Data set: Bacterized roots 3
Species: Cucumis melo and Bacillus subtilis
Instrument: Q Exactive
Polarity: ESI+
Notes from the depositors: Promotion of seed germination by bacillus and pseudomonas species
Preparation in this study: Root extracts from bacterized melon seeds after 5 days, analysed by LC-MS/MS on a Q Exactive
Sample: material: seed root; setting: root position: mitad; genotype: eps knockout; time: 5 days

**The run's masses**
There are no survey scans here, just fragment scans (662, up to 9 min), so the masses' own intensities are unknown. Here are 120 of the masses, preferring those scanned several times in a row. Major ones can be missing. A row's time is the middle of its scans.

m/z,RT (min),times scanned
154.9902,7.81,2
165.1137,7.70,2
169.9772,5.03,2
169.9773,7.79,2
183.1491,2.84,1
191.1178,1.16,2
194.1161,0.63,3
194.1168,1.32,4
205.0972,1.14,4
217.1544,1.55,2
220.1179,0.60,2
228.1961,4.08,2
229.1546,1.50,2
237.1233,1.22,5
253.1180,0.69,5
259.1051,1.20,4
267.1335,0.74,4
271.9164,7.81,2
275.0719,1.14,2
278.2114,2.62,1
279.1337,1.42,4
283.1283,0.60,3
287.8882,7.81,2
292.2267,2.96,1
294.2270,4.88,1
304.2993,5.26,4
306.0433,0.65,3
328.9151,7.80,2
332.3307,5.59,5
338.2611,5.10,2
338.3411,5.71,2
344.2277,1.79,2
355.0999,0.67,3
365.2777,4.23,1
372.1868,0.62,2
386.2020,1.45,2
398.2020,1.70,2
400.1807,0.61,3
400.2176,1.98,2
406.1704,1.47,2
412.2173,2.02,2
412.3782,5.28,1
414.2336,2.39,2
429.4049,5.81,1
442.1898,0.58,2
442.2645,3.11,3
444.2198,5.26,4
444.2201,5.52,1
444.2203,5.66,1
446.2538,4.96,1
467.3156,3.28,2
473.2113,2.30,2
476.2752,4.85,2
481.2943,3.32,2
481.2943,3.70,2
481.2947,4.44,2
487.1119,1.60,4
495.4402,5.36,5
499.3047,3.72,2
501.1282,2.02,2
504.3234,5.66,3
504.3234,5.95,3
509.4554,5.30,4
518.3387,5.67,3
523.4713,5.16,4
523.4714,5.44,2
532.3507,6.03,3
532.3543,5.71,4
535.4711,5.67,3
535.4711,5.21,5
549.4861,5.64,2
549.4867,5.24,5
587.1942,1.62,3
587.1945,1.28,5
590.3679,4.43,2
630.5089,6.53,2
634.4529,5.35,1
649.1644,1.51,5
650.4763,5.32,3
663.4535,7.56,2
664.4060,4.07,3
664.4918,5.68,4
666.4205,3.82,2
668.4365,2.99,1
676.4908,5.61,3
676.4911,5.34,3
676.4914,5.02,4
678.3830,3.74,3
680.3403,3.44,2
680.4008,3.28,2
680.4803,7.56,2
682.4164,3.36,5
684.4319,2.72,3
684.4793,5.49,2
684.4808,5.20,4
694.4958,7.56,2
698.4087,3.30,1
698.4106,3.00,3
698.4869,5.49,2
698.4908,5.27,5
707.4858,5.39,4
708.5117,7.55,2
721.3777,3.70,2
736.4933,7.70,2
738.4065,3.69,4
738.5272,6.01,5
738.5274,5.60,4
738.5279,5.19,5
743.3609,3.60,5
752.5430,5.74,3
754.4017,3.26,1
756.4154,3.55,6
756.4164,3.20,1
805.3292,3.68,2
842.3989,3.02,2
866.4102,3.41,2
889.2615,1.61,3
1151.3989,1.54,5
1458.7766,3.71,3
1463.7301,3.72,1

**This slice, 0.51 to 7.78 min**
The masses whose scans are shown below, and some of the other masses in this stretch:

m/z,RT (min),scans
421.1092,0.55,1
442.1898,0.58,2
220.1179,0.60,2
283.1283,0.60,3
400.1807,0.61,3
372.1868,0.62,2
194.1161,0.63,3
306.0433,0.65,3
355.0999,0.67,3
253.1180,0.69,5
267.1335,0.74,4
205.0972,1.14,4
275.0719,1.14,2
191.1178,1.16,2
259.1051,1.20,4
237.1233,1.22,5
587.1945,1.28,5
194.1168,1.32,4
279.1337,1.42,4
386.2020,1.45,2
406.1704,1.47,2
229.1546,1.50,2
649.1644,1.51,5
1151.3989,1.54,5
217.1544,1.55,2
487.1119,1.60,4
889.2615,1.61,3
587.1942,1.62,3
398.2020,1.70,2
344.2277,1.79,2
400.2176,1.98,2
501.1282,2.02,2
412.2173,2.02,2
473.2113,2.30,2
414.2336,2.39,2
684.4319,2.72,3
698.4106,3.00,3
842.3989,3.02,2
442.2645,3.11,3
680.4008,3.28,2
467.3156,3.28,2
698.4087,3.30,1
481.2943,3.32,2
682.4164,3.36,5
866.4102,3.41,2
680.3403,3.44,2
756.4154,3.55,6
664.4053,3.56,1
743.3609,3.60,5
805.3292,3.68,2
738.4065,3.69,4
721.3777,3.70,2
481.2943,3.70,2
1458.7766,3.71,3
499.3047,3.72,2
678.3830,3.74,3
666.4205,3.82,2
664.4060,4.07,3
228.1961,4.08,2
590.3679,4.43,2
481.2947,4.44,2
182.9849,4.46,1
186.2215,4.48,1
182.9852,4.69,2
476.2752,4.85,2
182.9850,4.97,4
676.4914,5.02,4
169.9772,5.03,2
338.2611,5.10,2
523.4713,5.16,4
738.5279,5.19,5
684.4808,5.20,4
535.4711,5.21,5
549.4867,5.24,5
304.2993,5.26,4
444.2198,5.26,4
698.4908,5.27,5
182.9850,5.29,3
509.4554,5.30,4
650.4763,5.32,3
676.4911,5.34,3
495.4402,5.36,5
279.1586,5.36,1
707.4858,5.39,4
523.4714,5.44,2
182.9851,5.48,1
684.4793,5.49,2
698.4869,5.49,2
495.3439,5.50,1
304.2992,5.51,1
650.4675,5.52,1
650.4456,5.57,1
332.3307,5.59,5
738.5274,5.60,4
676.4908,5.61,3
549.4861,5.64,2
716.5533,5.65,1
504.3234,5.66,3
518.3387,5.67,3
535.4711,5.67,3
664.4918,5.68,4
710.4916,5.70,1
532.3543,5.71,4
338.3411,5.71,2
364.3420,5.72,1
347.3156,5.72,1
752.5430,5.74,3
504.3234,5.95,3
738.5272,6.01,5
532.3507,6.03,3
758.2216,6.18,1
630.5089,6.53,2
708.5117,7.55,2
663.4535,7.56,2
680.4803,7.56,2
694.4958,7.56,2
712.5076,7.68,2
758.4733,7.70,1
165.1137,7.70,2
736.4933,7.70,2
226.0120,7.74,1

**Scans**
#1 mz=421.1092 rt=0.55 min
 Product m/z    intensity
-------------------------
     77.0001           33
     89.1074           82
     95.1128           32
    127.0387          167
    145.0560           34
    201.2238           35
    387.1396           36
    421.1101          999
Ion formula probably C15H26KO11+. Another ion of the same compound would help confirm this.

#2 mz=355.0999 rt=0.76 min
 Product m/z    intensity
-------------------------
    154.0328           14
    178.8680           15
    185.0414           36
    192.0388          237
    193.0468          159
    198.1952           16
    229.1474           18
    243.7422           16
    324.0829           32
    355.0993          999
[M+Na]+ of C14H20O9; a weak lead is Leonuriside A, COc1cc(O)cc(OC)c1OC1OC(CO)C(O)C(O)C1O or something close to it. Class: Organooxygen compounds.
Ranked candidates for C14H20O9 [M+Na]+:
  Leonuriside A, COc1cc(O)cc(OC)c1OC1OC(CO)C(O)C(O)C1O 32%
  Koaburaside, COc1cc(OC2OC(CO)C(O)C(O)C2O)cc(OC)c1O 16%
  other 52%
Assigned peaks:
  185.0414: C6H10NaO5+ loss of C8H10O4
  192.0388: C8H9NaO4+•
  193.0468: C8H10NaO4+ loss of C6H10O5
  355.0993: C14H20NaO9+ (precursor)

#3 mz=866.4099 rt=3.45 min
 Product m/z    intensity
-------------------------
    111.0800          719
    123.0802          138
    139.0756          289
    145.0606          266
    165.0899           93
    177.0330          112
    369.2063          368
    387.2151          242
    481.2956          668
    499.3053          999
Ion formula probably C42H64N3O14S+.
Ranked candidates for C42H63N3O14S [M+H]+:
  CC(=O)OC(C)(C)C(CC(=O)C(C)(O)C1C(O)CC2(C)C3CC=C4C(CC(O)C(=O)C4(C)C)C3(C)C(=O)CC12C)SCC(NC(=O)CCC(N)C(=O)O)C(=O)NCC(=O)O (in silico) 15%
  other 85%
Assigned peaks:
  111.0800: C7H11O+
  123.0802: C8H11O+
  139.0756: C8H11O2+
  145.0606: C5H9N2O3+

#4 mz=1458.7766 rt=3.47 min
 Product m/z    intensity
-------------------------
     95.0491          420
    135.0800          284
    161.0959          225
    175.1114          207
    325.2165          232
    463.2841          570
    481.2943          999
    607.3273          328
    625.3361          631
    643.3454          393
[2M+NH4]+ of C38H56O13; a weak lead is Cucurbitacin B 2-O-beta-D-glucoside, CC(=O)OC(C)(C)C=CC(=O)C(C)(O)C1C(O)CC2(C)C3CC=C4C(CC(OC5OC(CO)C(O)C(O)C5O)C(=O)C4(C)C)C3(C)C(=O)CC12C or something close to it. Class: Steroids and steroid derivatives. Another ion of the same compound would help confirm this.
Assigned peaks:
  95.0491: C6H7O+
  135.0800: C9H11O+
  161.0959: C11H13O+
  175.1114: C12H15O+
  325.2165: C22H29O2+
  463.2841: C30H39O4+
  481.2943: C30H41O5+

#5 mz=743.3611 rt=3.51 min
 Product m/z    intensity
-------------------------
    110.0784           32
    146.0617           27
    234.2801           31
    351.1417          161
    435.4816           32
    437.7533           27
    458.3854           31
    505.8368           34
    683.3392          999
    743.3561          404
[M+Na]+ of C38H56O13; probably Cucurbitacin B 2-O-beta-D-glucoside, CC(=O)OC(C)(C)C=CC(=O)C(C)(O)C1C(O)CC2(C)C3CC=C4C(CC(OC5OC(CO)C(O)C(O)C5O)C(=O)C4(C)C)C3(C)C(=O)CC12C or a near isomer. Class: Steroids and steroid derivatives.
Ranked candidates for C38H56O13 [M+Na]+:
  Cucurbitacin B 2-O-beta-D-glucoside, CC(=O)OC(C)(C)C=CC(=O)C(C)(O)C1C(O)CC2(C)C3CC=C4C(CC(OC5OC(CO)C(O)C(O)C5O)C(=O)C4(C)C)C3(C)C(=O)CC12C 20%
  CC(=O)OC(C)(C)C=CC(=O)C(C)(O)C1C(O)CC2(C)C3CC=C4C(CC5OC6OC(CO)C(O)C(O)C6OC5(O)C4(C)C)C3(C)C(=O)CC12C 4%
  other 76%
Assigned peaks:
  351.1417: C16H24NaO7+
  683.3392: C36H52NaO11+ loss of C2H4O2
  743.3561: C38H56NaO13+ (precursor)

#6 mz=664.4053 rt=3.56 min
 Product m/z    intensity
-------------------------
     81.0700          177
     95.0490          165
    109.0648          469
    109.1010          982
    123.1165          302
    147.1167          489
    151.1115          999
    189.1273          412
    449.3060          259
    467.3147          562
C36H58NO10+; most likely C36H54O10 as [M+NH4]+. No structure assigned.
Assigned peaks:
  81.0700: C6H9+
  95.0490: C6H7O+
  109.0648: C7H9O+
  109.1010: C8H13+
  123.1165: C9H15+
  147.1167: C11H15+
  151.1115: C10H15O+
  189.1273: C13H17O+
  467.3147: C30H43O4+ loss of C6H15NO6

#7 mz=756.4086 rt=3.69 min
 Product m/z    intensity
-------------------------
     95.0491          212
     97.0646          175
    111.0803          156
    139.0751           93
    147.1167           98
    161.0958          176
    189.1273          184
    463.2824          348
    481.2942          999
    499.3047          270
Small ions: 147.1167 C11H15+, 111.0803 C7H11O+, 97.0646 C6H9O+, 95.0491 C6H7O+.

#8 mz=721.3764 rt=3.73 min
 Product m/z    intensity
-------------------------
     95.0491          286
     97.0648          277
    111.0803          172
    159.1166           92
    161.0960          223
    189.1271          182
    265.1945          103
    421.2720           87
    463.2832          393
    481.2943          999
This mass peaks at the same time as that of scan 4, and the two masses fit one molecule, C38H56O13, as [2M+NH4]+ there and [M+H]+ here. C38H56O13, seen as [M+H]+. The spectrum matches Cucurbitacin B 2-O-beta-D-glucoside, CC(=O)OC(C)(C)C=CC(=O)C(C)(O)C1C(O)CC2(C)C3CC=C4C(CC(OC5OC(CO)C(O)C(O)C5O)C(=O)C4(C)C)C3(C)C(=O)CC12C (MSI level 2). Regioisomers cannot be ruled out by MS2. (Lipids and lipid-like molecules > Steroids and steroid derivatives).
Assigned peaks:
  95.0491: C6H7O+
  97.0648: C6H9O+
  111.0803: C7H11O+
  159.1166: C12H15+
  161.0960: C11H13O+
  189.1271: C13H17O+
  265.1945: C20H25+
  421.2720: C28H37O3+
  463.2832: C30H39O4+
  481.2943: C30H41O5+

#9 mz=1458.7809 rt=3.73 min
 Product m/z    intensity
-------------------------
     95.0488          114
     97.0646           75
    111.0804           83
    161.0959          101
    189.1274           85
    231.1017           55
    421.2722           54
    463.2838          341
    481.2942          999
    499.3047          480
Comes out with scan 8, and together they fit one molecule, C38H56O13, as [M+H]+ there and [2M+NH4]+ here. [2M+NH4]+ of C38H56O13; a weak lead is Cucurbitacin B 2-O-beta-D-glucoside, CC(=O)OC(C)(C)C=CC(=O)C(C)(O)C1C(O)CC2(C)C3CC=C4C(CC(OC5OC(CO)C(O)C(O)C5O)C(=O)C4(C)C)C3(C)C(=O)CC12C or something close to it. Class: Steroids and steroid derivatives. Another ion of the same compound would help confirm this.
Assigned peaks:
  95.0488: C6H7O+
  97.0646: C6H9O+
  111.0804: C7H11O+
  161.0959: C11H13O+
  189.1274: C13H17O+
  231.1017: C14H15O3+
  421.2722: C28H37O3+
  463.2838: C30H39O4+
  481.2942: C30H41O5+
  499.3047: C30H43O6+

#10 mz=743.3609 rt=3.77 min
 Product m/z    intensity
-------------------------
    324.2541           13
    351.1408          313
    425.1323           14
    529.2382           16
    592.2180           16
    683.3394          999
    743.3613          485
[M+Na]+ of C38H56O13; probably Cucurbitacin B 2-O-beta-D-glucoside, CC(=O)OC(C)(C)C=CC(=O)C(C)(O)C1C(O)CC2(C)C3CC=C4C(CC(OC5OC(CO)C(O)C(O)C5O)C(=O)C4(C)C)C3(C)C(=O)CC12C or a near isomer. Class: Steroids and steroid derivatives.
Ranked candidates for C38H56O13 [M+Na]+:
  Cucurbitacin B 2-O-beta-D-glucoside, CC(=O)OC(C)(C)C=CC(=O)C(C)(O)C1C(O)CC2(C)C3CC=C4C(CC(OC5OC(CO)C(O)C(O)C5O)C(=O)C4(C)C)C3(C)C(=O)CC12C 49%
  CC(=O)OC(C)(C)C=CC(=O)C(C)(O)C1C(OC2OC(CO)C(O)C(O)C2O)CC2(C)C3CC=C4C(CC(O)C(=O)C4(C)C)C3(C)C(=O)CC12C 5%
  CC(=O)OC(C)(C)C=CC(=O)C(C)(O)C1C(O)CC2(C)C3CC=C4C(CC5OC6OC(CO)C(O)C(O)C6OC5(O)C4(C)C)C3(C)C(=O)CC12C 5%
  other 41%
Assigned peaks:
  351.1408: C16H24NaO7+
  683.3394: C36H52NaO11+ loss of C2H4O2
  743.3613: C38H56NaO13+ (precursor)

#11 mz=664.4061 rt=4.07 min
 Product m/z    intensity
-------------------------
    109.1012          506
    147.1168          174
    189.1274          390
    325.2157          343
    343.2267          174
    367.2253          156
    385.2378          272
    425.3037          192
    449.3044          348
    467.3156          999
C36H58NO10+; most likely C36H54O10 as [M+NH4]+. No structure assigned. Class: Steroids and steroid derivatives.
Ranked candidates for C36H54O10 [M+NH4]+:
  CC(C)=CC1CC(C)(O)C2C(CC3(C)C4CC=C5C(CC(OC6OC(CO)C(O)C(O)C6O)C(=O)C5(C)C)C4(C)C(=O)CC23C)O1 (in silico) 12%
  other 88%
Assigned peaks:
  109.1012: C8H13+
  147.1168: C11H15+
  189.1274: C13H17O+
  325.2157: C22H29O2+
  343.2267: C22H31O3+
  367.2253: C24H31O3+
  385.2378: C24H33O4+
  425.3037: C28H41O3+
  467.3156: C30H43O4+ loss of C6H15NO6

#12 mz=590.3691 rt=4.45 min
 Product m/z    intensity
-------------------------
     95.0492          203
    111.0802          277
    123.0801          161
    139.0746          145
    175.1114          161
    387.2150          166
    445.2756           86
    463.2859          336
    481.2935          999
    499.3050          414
Tentatively CCC(=O)OC(C)(C)C=CC(=O)C(C)(O)C1C(O)CC2(C)C3CC=C4C(CC(O)C(=O)C4(C)C)C3(C)C(=O)CC12C (C33H48O8, [M+NH4]+). Class: Steroids and steroid derivatives.
Ranked candidates for C33H48O8 [M+NH4]+:
  CCC(=O)OC(C)(C)C=CC(=O)C(C)(O)C1C(O)CC2(C)C3CC=C4C(CC(O)C(=O)C4(C)C)C3(C)C(=O)CC12C 60%
  other 40%
Assigned peaks:
  95.0492: C6H7O+
  111.0802: C7H11O+
  123.0801: C8H11O+
  139.0746: C8H11O2+
  175.1114: C12H15O+
  387.2150: C23H31O5+
  463.2859: C30H39O4+
  481.2935: C30H41O5+
  499.3050: C30H43O6+ loss of C3H9NO2

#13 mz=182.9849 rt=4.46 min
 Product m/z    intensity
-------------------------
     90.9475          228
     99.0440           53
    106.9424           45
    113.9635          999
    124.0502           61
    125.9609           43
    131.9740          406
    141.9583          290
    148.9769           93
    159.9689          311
Reads as inorganic or metal-containing ion.

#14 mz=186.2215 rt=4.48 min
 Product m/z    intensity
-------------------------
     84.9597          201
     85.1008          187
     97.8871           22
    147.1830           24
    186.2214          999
Ion formula C12H28N+; adduct and structure open.

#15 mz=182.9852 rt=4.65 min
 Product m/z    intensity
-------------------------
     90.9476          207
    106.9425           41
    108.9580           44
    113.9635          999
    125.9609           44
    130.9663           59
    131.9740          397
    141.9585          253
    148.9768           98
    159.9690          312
Reads as inorganic or metal-containing ion.

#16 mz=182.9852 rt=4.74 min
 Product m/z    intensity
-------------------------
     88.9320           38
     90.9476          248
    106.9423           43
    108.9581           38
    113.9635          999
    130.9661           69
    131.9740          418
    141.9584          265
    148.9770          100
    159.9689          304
Probably not a sample metabolite as such: iron adduct ion, FeC5H7N2O2+.

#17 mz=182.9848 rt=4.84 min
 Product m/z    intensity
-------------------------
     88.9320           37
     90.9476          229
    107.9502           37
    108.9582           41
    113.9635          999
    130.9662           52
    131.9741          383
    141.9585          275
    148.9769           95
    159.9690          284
Reads as inorganic or metal-containing ion.

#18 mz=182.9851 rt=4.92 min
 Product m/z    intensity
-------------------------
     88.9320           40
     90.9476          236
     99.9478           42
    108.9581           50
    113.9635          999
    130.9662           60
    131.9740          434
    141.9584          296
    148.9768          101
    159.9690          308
Probably not a sample metabolite as such: iron adduct ion, FeC5H7N2O2+.

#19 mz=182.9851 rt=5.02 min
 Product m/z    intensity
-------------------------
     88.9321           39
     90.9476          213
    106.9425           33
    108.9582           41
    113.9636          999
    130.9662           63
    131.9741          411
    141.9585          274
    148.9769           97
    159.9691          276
Reads as inorganic or metal-containing ion.

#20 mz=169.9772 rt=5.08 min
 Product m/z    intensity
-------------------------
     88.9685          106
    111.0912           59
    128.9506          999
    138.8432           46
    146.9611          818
Reads as inorganic or metal-containing ion.

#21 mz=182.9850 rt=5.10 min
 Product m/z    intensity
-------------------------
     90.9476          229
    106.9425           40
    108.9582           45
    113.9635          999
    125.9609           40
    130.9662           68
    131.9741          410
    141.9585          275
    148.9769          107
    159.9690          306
Probably not a sample metabolite as such: iron adduct ion, FeC5H7N2O2+.

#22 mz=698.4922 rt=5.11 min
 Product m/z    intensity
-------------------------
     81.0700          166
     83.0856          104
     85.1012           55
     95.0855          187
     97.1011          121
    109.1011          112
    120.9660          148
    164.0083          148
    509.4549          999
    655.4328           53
Ion formula probably C35H73NO10P+.
Assigned peaks:
  81.0700: C6H9+
  83.0856: C6H11+
  85.1012: C6H13+
  95.0855: C7H11+
  97.1011: C7H13+
  109.1011: C8H13+
  509.4549: C32H61O4+

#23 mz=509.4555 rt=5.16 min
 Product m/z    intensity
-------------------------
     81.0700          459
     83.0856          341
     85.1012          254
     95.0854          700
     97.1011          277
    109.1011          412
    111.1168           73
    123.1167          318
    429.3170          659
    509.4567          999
Ion formula probably C32H61O4+.
Assigned peaks:
  81.0700: C6H9+
  83.0856: C6H11+
  85.1012: C6H13+
  95.0854: C7H11+
  97.1011: C7H13+
  109.1011: C8H13+
  111.1168: C8H15+
  123.1167: C9H15+
  509.4567: C32H61O4+ (precursor)

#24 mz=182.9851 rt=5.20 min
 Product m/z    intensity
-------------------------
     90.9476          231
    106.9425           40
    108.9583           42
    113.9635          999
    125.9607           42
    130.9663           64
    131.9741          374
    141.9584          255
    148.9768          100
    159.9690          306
Probably not a sample metabolite as such: iron adduct ion, FeC5H7N2O2+.

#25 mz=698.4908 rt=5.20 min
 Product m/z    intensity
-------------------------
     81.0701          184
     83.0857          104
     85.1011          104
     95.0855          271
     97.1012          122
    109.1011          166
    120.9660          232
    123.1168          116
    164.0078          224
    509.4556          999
Small ions: 123.1168 C9H15+, 109.1011 C8H13+, 97.1012 C7H13+, 95.0855 C7H11+, 85.1011 C6H13+, 83.0857 C6H11+, 81.0701 C6H9+.

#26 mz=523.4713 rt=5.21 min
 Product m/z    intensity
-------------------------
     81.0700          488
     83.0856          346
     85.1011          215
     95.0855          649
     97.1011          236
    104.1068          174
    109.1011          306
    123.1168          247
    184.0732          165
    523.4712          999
Ion formula probably C33H63O4+.
Assigned peaks:
  81.0700: C6H9+
  83.0856: C6H11+
  85.1011: C6H13+
  95.0855: C7H11+
  97.1011: C7H13+
  109.1011: C8H13+
  123.1168: C9H15+
  523.4712: C33H63O4+ (precursor)

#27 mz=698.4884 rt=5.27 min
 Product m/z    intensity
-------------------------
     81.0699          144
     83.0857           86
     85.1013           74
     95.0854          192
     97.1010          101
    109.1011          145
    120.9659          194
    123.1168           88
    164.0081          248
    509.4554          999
Small ions: 123.1168 C9H15+, 109.1011 C8H13+, 97.1010 C7H13+, 95.0854 C7H11+, 85.1013 C6H13+, 83.0857 C6H11+, 81.0699 C6H9+.

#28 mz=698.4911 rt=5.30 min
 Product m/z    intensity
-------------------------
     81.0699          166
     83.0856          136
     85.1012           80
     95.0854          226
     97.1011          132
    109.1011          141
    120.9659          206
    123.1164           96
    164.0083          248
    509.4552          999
Small ions: 123.1164 C9H15+, 109.1011 C8H13+, 97.1011 C7H13+, 95.0854 C7H11+, 85.1012 C6H13+, 83.0856 C6H11+, 81.0699 C6H9+.

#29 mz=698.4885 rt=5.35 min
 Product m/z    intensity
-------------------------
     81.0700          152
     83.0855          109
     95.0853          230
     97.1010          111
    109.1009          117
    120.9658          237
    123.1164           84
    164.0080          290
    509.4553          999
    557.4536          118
Small ions: 123.1164 C9H15+, 109.1009 C8H13+, 97.1010 C7H13+, 95.0853 C7H11+, 83.0855 C6H11+, 81.0700 C6H9+.

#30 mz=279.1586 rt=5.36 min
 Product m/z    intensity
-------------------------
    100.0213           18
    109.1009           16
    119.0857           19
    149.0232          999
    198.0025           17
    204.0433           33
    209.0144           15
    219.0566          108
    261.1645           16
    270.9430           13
[M+H]+ of C16H22O4; probably Dibutyl phthalate, CCCCOC(=O)c1ccccc1C(=O)OCCCC or a near isomer. Class: Benzene and substituted derivatives.
Assigned peaks:
  149.0232: C8H5O3+ loss of C8H18O

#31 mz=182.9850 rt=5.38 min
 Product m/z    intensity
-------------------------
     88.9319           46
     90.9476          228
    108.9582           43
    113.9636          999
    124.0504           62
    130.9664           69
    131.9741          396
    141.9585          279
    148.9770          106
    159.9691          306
Probably not a sample metabolite as such: iron adduct ion, FeC5H7N2O2+.

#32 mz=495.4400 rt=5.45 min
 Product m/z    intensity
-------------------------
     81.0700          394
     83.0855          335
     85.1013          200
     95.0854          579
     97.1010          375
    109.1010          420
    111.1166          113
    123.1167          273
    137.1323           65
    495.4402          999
Ion formula probably C31H59O4+.
Assigned peaks:
  81.0700: C6H9+
  83.0855: C6H11+
  85.1013: C6H13+
  95.0854: C7H11+
  97.1010: C7H13+
  109.1010: C8H13+
  111.1166: C8H15+
  123.1167: C9H15+
  137.1323: C10H17+
  495.4402: C31H59O4+ (precursor)

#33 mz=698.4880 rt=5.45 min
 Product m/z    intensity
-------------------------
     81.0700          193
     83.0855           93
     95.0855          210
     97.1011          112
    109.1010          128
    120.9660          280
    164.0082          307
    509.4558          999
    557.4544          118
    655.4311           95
Small ions: 109.1010 C8H13+, 97.1011 C7H13+, 95.0855 C7H11+, 83.0855 C6H11+, 81.0700 C6H9+.

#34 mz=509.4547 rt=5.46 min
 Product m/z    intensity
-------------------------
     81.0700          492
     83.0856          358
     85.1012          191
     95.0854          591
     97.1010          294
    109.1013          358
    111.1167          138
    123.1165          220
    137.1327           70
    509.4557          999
Ion formula probably C32H61O4+.
Assigned peaks:
  81.0700: C6H9+
  83.0856: C6H11+
  85.1012: C6H13+
  95.0854: C7H11+
  97.1010: C7H13+
  109.1013: C8H13+
  111.1167: C8H15+
  123.1165: C9H15+
  137.1327: C10H17+
  509.4557: C32H61O4+ (precursor)

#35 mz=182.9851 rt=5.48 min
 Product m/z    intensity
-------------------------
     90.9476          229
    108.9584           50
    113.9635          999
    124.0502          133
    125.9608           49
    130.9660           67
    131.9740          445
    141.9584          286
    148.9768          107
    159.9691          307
Reads as inorganic or metal-containing ion.

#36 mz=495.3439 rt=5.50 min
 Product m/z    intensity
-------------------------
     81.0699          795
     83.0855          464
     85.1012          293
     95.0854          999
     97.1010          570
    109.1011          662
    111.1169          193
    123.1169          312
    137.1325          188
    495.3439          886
Ion formula probably C30H48NaO4+. Another ion of the same compound would help confirm this.
Assigned peaks:
  81.0699: C6H9+
  83.0855: C6H11+
  85.1012: C6H13+
  95.0854: C7H11+
  97.1010: C7H13+
  109.1011: C8H13+
  111.1169: C8H15+
  123.1169: C9H15+
  137.1325: C10H17+
  495.3439: C30H48NaO4+ (precursor)

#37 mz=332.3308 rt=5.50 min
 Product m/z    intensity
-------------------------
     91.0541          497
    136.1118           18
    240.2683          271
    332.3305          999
[M]+ of C23H42N; probably Benzyl-dimethyl-tetradecylammonium, CCCCCCCCCCCCCC[N+](C)(C)Cc1ccccc1 or a near isomer. Class: Benzene and substituted derivatives.
Assigned peaks:
  91.0541: C7H7+
  240.2683: C16H34N+ loss of C7H8
  332.3305: C23H42N+ (precursor)

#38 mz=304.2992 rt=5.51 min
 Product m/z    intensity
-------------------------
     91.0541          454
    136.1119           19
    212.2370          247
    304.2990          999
C21H38N+; most likely C21H38N as [M]+. No structure assigned. Class: Benzene and substituted derivatives.
Assigned peaks:
  91.0541: C7H7+
  136.1119: C9H14N+ loss of C12H24
  212.2370: C14H30N+ loss of C7H8
  304.2990: C21H38N+ (precursor)

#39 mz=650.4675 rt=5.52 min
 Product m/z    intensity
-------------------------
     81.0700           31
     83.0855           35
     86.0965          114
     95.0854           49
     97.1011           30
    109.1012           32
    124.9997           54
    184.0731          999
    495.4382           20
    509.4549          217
Ranked ion formulas (unconfirmed): C34H70NO6P2+ 0.65. Under C34H70NO6P2+: assigned ions: 95.0854 C7H11+, 86.0965 C5H12N+.

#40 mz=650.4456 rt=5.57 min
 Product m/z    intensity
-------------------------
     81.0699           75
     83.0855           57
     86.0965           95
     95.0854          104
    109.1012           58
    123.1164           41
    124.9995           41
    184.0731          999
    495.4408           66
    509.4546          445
Small ions: 109.1012 C8H13+, 95.0854 C7H11+, 86.0965 C5H12N+, 83.0855 C6H11+, 81.0699 C6H9+.

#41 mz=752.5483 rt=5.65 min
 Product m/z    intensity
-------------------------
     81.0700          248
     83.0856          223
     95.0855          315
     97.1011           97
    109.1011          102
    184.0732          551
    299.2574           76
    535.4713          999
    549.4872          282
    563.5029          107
Ion formula probably C39H79NO10P+.
Assigned peaks:
  81.0700: C6H9+
  83.0856: C6H11+
  95.0855: C7H11+
  97.1011: C7H13+
  109.1011: C8H13+
  184.0732: C5H15NO4P+
  299.2574: C18H35O3+
  535.4713: C34H63O4+
  549.4872: C35H65O4+
  563.5029: C36H67O4+

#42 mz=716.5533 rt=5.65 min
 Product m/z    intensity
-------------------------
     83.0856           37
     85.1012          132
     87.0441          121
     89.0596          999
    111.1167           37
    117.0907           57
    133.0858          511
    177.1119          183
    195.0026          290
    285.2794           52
C36H78NO12+; most likely C36H74O12 as [M+NH4]+. No structure assigned. Class: Organooxygen compounds.
Ranked candidates for C36H74O12 [M+NH4]+:
  CCCCCCCCCCCCCCOCCOCCOCCOCCOCCOCCOCCOCCOCCOCCOCCO 46%
  other 54%
Assigned peaks:
  85.1012: C6H13+
  87.0441: C4H7O2+
  89.0596: C4H9O2+
  117.0907: C6H13O2+
  133.0858: C6H13O3+
  177.1119: C8H17O4+
  285.2794: C18H37O2+

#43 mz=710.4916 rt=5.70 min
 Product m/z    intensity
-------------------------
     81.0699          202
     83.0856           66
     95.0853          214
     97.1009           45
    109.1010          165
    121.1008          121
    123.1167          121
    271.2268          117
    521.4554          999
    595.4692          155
Small ions: 123.1167 C9H15+, 121.1008 C9H13+, 109.1010 C8H13+, 95.0853 C7H11+, 83.0856 C6H11+, 81.0699 C6H9+.

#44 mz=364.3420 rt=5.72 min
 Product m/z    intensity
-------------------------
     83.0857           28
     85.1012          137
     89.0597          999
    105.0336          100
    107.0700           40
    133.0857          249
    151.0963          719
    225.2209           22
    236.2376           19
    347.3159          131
[M+NH4]+ of C20H42O4; a weak lead is 2-[2-(2-tetradecoxyethoxy)ethoxy]ethanol, CCCCCCCCCCCCCCOCCOCCOCCO or something close to it. Class: Organooxygen compounds.
Assigned peaks:
  85.1012: C6H13+
  151.0963: C6H15O4+
  347.3159: C20H43O4+ loss of NH3

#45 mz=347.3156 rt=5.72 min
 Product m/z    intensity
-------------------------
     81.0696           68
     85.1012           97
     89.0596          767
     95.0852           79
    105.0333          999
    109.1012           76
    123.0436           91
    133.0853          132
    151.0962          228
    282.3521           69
Comes out with scan 44, and the two masses fit one molecule, C20H42O4, as [M+NH4]+ there and [M+H]+ here. The ion is then C20H43O4+.
Ranked candidates for C20H42O4 [M+H]+:
  2-[2-(2-tetradecoxyethoxy)ethoxy]ethanol, CCCCCCCCCCCCCCOCCOCCOCCO 39%
  2-[2-(2-tetradecan-5-yloxyethoxy)ethoxy]ethanol, CCCCCCCCCC(CCCC)OCCOCCOCCO 3%
  other 58%
Assigned peaks:
  81.0696: C6H9+
  85.1012: C6H13+
  95.0852: C7H11+
  109.1012: C8H13+
  151.0962: C6H15O4+ loss of C14H28

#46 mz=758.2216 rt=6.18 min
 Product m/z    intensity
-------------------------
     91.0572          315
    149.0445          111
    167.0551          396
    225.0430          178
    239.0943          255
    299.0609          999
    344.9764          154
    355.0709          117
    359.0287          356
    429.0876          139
Reads as siloxane background ion.

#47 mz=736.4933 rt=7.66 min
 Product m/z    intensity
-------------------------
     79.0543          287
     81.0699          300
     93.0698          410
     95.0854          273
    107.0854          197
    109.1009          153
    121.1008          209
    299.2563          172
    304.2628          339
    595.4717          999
[M+H]+ of PE 36:6, C41H70NO8P (rule-based lipid annotation).
Assigned peaks:
  79.0543: C6H7+
  81.0699: C6H9+
  93.0698: C7H9+
  95.0854: C7H11+
  107.0854: C8H11+
  109.1009: C8H13+
  121.1008: C9H13+
  299.2563: C18H35O3+
  304.2628: C20H34NO+
  595.4717: C39H63O4+ loss of C2H8NO4P

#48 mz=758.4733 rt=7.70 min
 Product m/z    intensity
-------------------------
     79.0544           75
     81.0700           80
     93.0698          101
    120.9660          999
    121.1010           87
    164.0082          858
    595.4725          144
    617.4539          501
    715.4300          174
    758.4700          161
Comes out with scan 47, and together they fit one molecule, C41H70NO8P, as [M+H]+ there and [M+Na]+ here. The ion is then C41H70NNaO8P+.
Assigned peaks:
  79.0544: C6H7+
  81.0700: C6H9+
  93.0698: C7H9+
  121.1010: C9H13+
  164.0082: C2H8NNaO4P+
  595.4725: C39H63O4+ loss of C2H7NNaO4P
  715.4300: C39H65NaO8P+ loss of C2H5N
  758.4700: C41H70NNaO8P+ (precursor)

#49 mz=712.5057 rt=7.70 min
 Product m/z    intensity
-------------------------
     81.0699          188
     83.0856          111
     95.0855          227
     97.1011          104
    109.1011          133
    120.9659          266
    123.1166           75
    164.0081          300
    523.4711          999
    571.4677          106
Small ions: 123.1166 C9H15+, 109.1011 C8H13+, 97.1011 C7H13+, 95.0855 C7H11+, 83.0856 C6H11+, 81.0699 C6H9+.

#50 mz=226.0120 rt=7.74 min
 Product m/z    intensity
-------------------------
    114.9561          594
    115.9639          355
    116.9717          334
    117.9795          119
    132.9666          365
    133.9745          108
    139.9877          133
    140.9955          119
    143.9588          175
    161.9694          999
Reads as inorganic or metal-containing ion.

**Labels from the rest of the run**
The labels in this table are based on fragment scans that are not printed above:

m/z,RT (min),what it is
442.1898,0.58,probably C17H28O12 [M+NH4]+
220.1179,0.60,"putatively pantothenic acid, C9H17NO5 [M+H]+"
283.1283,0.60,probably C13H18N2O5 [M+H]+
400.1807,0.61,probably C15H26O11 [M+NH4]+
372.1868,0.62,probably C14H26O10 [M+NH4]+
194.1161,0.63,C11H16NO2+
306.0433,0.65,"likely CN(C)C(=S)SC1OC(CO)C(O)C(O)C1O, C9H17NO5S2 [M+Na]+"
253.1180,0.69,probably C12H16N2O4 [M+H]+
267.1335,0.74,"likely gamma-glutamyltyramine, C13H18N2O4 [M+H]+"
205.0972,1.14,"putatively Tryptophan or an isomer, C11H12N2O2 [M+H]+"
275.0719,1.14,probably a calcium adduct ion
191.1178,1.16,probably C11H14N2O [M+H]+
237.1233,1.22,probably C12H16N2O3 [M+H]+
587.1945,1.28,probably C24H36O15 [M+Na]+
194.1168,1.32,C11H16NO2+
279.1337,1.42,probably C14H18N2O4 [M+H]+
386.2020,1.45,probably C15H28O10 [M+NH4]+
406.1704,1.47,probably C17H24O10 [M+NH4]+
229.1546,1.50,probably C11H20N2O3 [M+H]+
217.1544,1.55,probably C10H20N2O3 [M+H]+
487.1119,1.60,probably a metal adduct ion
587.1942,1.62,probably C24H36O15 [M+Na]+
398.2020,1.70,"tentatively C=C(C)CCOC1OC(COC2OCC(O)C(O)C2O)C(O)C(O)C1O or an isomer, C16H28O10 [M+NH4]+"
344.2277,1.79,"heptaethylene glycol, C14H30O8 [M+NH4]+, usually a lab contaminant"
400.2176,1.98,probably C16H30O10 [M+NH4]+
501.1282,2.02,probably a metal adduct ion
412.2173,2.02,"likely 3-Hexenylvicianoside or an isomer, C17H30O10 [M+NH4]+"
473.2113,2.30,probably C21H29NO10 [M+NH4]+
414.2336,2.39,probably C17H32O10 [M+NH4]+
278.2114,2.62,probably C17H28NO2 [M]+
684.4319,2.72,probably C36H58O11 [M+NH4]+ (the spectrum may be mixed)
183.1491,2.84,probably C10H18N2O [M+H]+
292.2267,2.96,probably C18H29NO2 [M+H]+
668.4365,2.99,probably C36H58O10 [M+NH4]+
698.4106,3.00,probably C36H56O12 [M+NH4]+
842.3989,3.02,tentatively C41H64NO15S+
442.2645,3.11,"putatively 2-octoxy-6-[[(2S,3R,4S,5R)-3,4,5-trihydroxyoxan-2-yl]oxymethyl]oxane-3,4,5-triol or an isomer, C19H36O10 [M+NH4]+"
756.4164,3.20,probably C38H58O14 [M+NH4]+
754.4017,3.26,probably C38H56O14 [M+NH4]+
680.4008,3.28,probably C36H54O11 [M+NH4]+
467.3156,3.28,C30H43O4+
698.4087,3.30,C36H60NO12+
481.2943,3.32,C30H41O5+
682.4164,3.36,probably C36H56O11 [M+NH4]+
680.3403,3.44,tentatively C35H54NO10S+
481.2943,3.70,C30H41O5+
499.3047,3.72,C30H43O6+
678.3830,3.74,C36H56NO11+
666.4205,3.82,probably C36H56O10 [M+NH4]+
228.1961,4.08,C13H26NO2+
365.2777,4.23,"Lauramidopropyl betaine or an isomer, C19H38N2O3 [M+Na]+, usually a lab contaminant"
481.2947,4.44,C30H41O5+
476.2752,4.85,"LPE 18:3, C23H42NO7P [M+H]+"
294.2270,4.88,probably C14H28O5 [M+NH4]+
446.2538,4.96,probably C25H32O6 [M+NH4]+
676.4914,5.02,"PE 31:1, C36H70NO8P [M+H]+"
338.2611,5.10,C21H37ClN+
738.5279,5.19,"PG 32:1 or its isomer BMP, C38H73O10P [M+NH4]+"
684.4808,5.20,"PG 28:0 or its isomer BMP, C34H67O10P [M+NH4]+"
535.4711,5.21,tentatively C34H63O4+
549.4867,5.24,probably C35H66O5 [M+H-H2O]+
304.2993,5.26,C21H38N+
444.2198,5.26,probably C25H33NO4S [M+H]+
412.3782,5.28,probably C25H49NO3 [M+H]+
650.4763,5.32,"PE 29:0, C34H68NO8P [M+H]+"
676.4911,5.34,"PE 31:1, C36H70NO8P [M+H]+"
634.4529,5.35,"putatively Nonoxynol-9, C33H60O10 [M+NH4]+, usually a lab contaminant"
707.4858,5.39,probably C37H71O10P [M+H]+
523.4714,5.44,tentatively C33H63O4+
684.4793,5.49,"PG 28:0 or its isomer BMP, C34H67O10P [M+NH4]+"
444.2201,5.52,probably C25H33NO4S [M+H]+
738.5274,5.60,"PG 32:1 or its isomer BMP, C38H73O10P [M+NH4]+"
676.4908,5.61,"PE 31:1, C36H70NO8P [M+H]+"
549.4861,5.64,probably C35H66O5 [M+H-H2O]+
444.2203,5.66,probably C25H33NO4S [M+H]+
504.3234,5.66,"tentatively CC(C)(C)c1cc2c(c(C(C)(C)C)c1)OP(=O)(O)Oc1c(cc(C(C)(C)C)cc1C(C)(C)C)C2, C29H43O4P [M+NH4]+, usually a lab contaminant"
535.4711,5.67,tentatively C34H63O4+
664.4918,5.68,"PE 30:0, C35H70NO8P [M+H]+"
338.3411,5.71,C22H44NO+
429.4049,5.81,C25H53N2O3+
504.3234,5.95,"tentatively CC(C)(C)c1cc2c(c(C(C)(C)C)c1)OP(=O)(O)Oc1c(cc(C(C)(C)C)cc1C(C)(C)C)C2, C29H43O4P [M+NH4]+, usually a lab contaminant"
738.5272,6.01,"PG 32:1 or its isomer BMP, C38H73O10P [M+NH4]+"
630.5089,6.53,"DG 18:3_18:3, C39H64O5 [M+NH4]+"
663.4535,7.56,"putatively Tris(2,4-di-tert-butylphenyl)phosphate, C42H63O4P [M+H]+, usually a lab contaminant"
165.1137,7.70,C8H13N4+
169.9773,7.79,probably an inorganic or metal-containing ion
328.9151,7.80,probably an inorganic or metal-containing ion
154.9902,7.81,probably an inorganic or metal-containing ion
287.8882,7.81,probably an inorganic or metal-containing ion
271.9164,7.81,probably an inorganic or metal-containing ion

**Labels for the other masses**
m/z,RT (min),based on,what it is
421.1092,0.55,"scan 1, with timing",probably [M+K]+ of the molecule that gives 400.1807 (C15H26O11)
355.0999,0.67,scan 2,"tentatively Leonuriside A or an isomer, C14H20O9 [M+Na]+"
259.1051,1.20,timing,probably [M+Na]+ of the molecule that gives 237.1233 (C12H16N2O3)
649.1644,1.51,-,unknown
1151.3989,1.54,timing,probably [2M+Na]+ of the molecule that gives 587.1942 (C24H36O15)
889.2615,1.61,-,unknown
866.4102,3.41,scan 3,tentatively C42H64N3O14S+
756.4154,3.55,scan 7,unknown
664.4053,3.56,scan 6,probably C36H54O10 [M+NH4]+
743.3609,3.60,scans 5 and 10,"likely Cucurbitacin B 2-O-beta-D-glucoside or an isomer, C38H56O13 [M+Na]+"
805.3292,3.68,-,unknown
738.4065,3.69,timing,probably [M+NH4]+ of the molecule that gives 721.3777 (putatively Cucurbitacin B 2-O-beta-D-glucoside or an isomer)
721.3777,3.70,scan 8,"putatively Cucurbitacin B 2-O-beta-D-glucoside or an isomer, C38H56O13 [M+H]+"
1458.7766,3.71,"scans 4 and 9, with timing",probably [2M+NH4]+ of the molecule that gives 721.3777 (putatively Cucurbitacin B 2-O-beta-D-glucoside or an isomer)
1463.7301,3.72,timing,probably [2M+Na]+ of the molecule that gives 721.3777 (putatively Cucurbitacin B 2-O-beta-D-glucoside or an isomer)
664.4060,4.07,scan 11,probably C36H54O10 [M+NH4]+
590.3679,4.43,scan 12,"tentatively CCC(=O)OC(C)(C)C=CC(=O)C(C)(O)C1C(O)CC2(C)C3CC=C4C(CC(O)C(=O)C4(C)C)C3(C)C(=O)CC12C, C33H48O8 [M+NH4]+"
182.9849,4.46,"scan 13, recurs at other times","probably an inorganic or metal-containing ion (perhaps background, or a peak's tail)"
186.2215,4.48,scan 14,probably C12H28N+
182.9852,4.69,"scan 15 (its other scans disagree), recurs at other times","probably an inorganic or metal-containing ion (perhaps background, or a peak's tail)"
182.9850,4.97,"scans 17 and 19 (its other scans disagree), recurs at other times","probably an inorganic or metal-containing ion (perhaps background, or a peak's tail)"
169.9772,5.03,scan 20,probably an inorganic or metal-containing ion
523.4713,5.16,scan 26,tentatively C33H63O4+
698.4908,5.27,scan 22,tentatively C35H73NO10P+
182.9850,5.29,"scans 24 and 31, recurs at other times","probably an iron adduct ion (perhaps background, or a peak's tail)"
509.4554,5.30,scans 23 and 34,tentatively C32H61O4+
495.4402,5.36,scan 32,tentatively C31H59O4+
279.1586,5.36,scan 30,"likely Dibutyl phthalate or an isomer, C16H22O4 [M+H]+, usually a lab contaminant"
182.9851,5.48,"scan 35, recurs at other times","probably an inorganic or metal-containing ion (perhaps background, or a peak's tail)"
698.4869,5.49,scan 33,unknown
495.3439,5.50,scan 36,tentatively C30H48NaO4+
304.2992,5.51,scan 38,probably C21H38N [M]+
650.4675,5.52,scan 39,unknown
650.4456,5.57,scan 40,unknown
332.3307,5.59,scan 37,"likely Benzyl-dimethyl-tetradecylammonium or an isomer, C23H42N [M]+, usually a lab contaminant"
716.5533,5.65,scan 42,probably C36H74O12 [M+NH4]+
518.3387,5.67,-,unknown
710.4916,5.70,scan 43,unknown
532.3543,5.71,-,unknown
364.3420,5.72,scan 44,"tentatively 2-[2-(2-tetradecoxyethoxy)ethoxy]ethanol or an isomer, C20H42O4 [M+NH4]+, usually a lab contaminant"
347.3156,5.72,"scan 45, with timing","probably [M+H]+ of the molecule that gives 364.3420 (tentatively 2-[2-(2-tetradecoxyethoxy)ethoxy]ethanol or an isomer), usually a lab contaminant"
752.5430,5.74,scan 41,tentatively C39H79NO10P+
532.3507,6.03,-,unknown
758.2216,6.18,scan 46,probably a siloxane background ion
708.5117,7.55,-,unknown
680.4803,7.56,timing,"probably [M+NH4]+ of the molecule that gives 663.4535 (putatively Tris(2,4-di-tert-butylphenyl)phosphate), usually a lab contaminant"
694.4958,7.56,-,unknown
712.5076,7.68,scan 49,unknown
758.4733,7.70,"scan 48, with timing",probably [M+Na]+ of the molecule that gives 736.4933 (PE 36:6)
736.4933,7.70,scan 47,"PE 36:6, C41H70NO8P [M+H]+"
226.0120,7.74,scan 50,probably an inorganic or metal-containing ion

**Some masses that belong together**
- At 0.61 min, 2 masses probably come from one molecule, C15H26O11: 400.1807 [M+NH4]+ and 421.1092 [M+K]+.
- At 1.22 min, 2 masses probably come from one molecule, C12H16N2O3: 237.1233 [M+H]+ and 259.1051 [M+Na]+.
- At 1.62 min, 2 masses probably come from one molecule, C24H36O15: 587.1942 [M+Na]+ and 1151.3989 [2M+Na]+.
- At 3.70 min, 4 masses probably come from one molecule, putatively Cucurbitacin B 2-O-beta-D-glucoside or an isomer (C38H56O13): 721.3777 [M+H]+, 738.4065 [M+NH4]+, 1463.7301 [2M+Na]+ and 1458.7766 [2M+NH4]+.
- At 5.72 min, 2 masses probably come from one molecule, tentatively 2-[2-(2-tetradecoxyethoxy)ethoxy]ethanol or an isomer (C20H42O4), usually a lab contaminant: 364.3420 [M+NH4]+ and 347.3156 [M+H]+.
- At 7.56 min, 2 masses probably come from one molecule, putatively Tris(2,4-di-tert-butylphenyl)phosphate (C42H63O4P), usually a lab contaminant: 663.4535 [M+H]+ and 680.4803 [M+NH4]+.
- At 7.70 min, 2 masses probably come from one molecule, PE 36:6 (C41H70NO8P): 736.4933 [M+H]+ and 758.4733 [M+Na]+.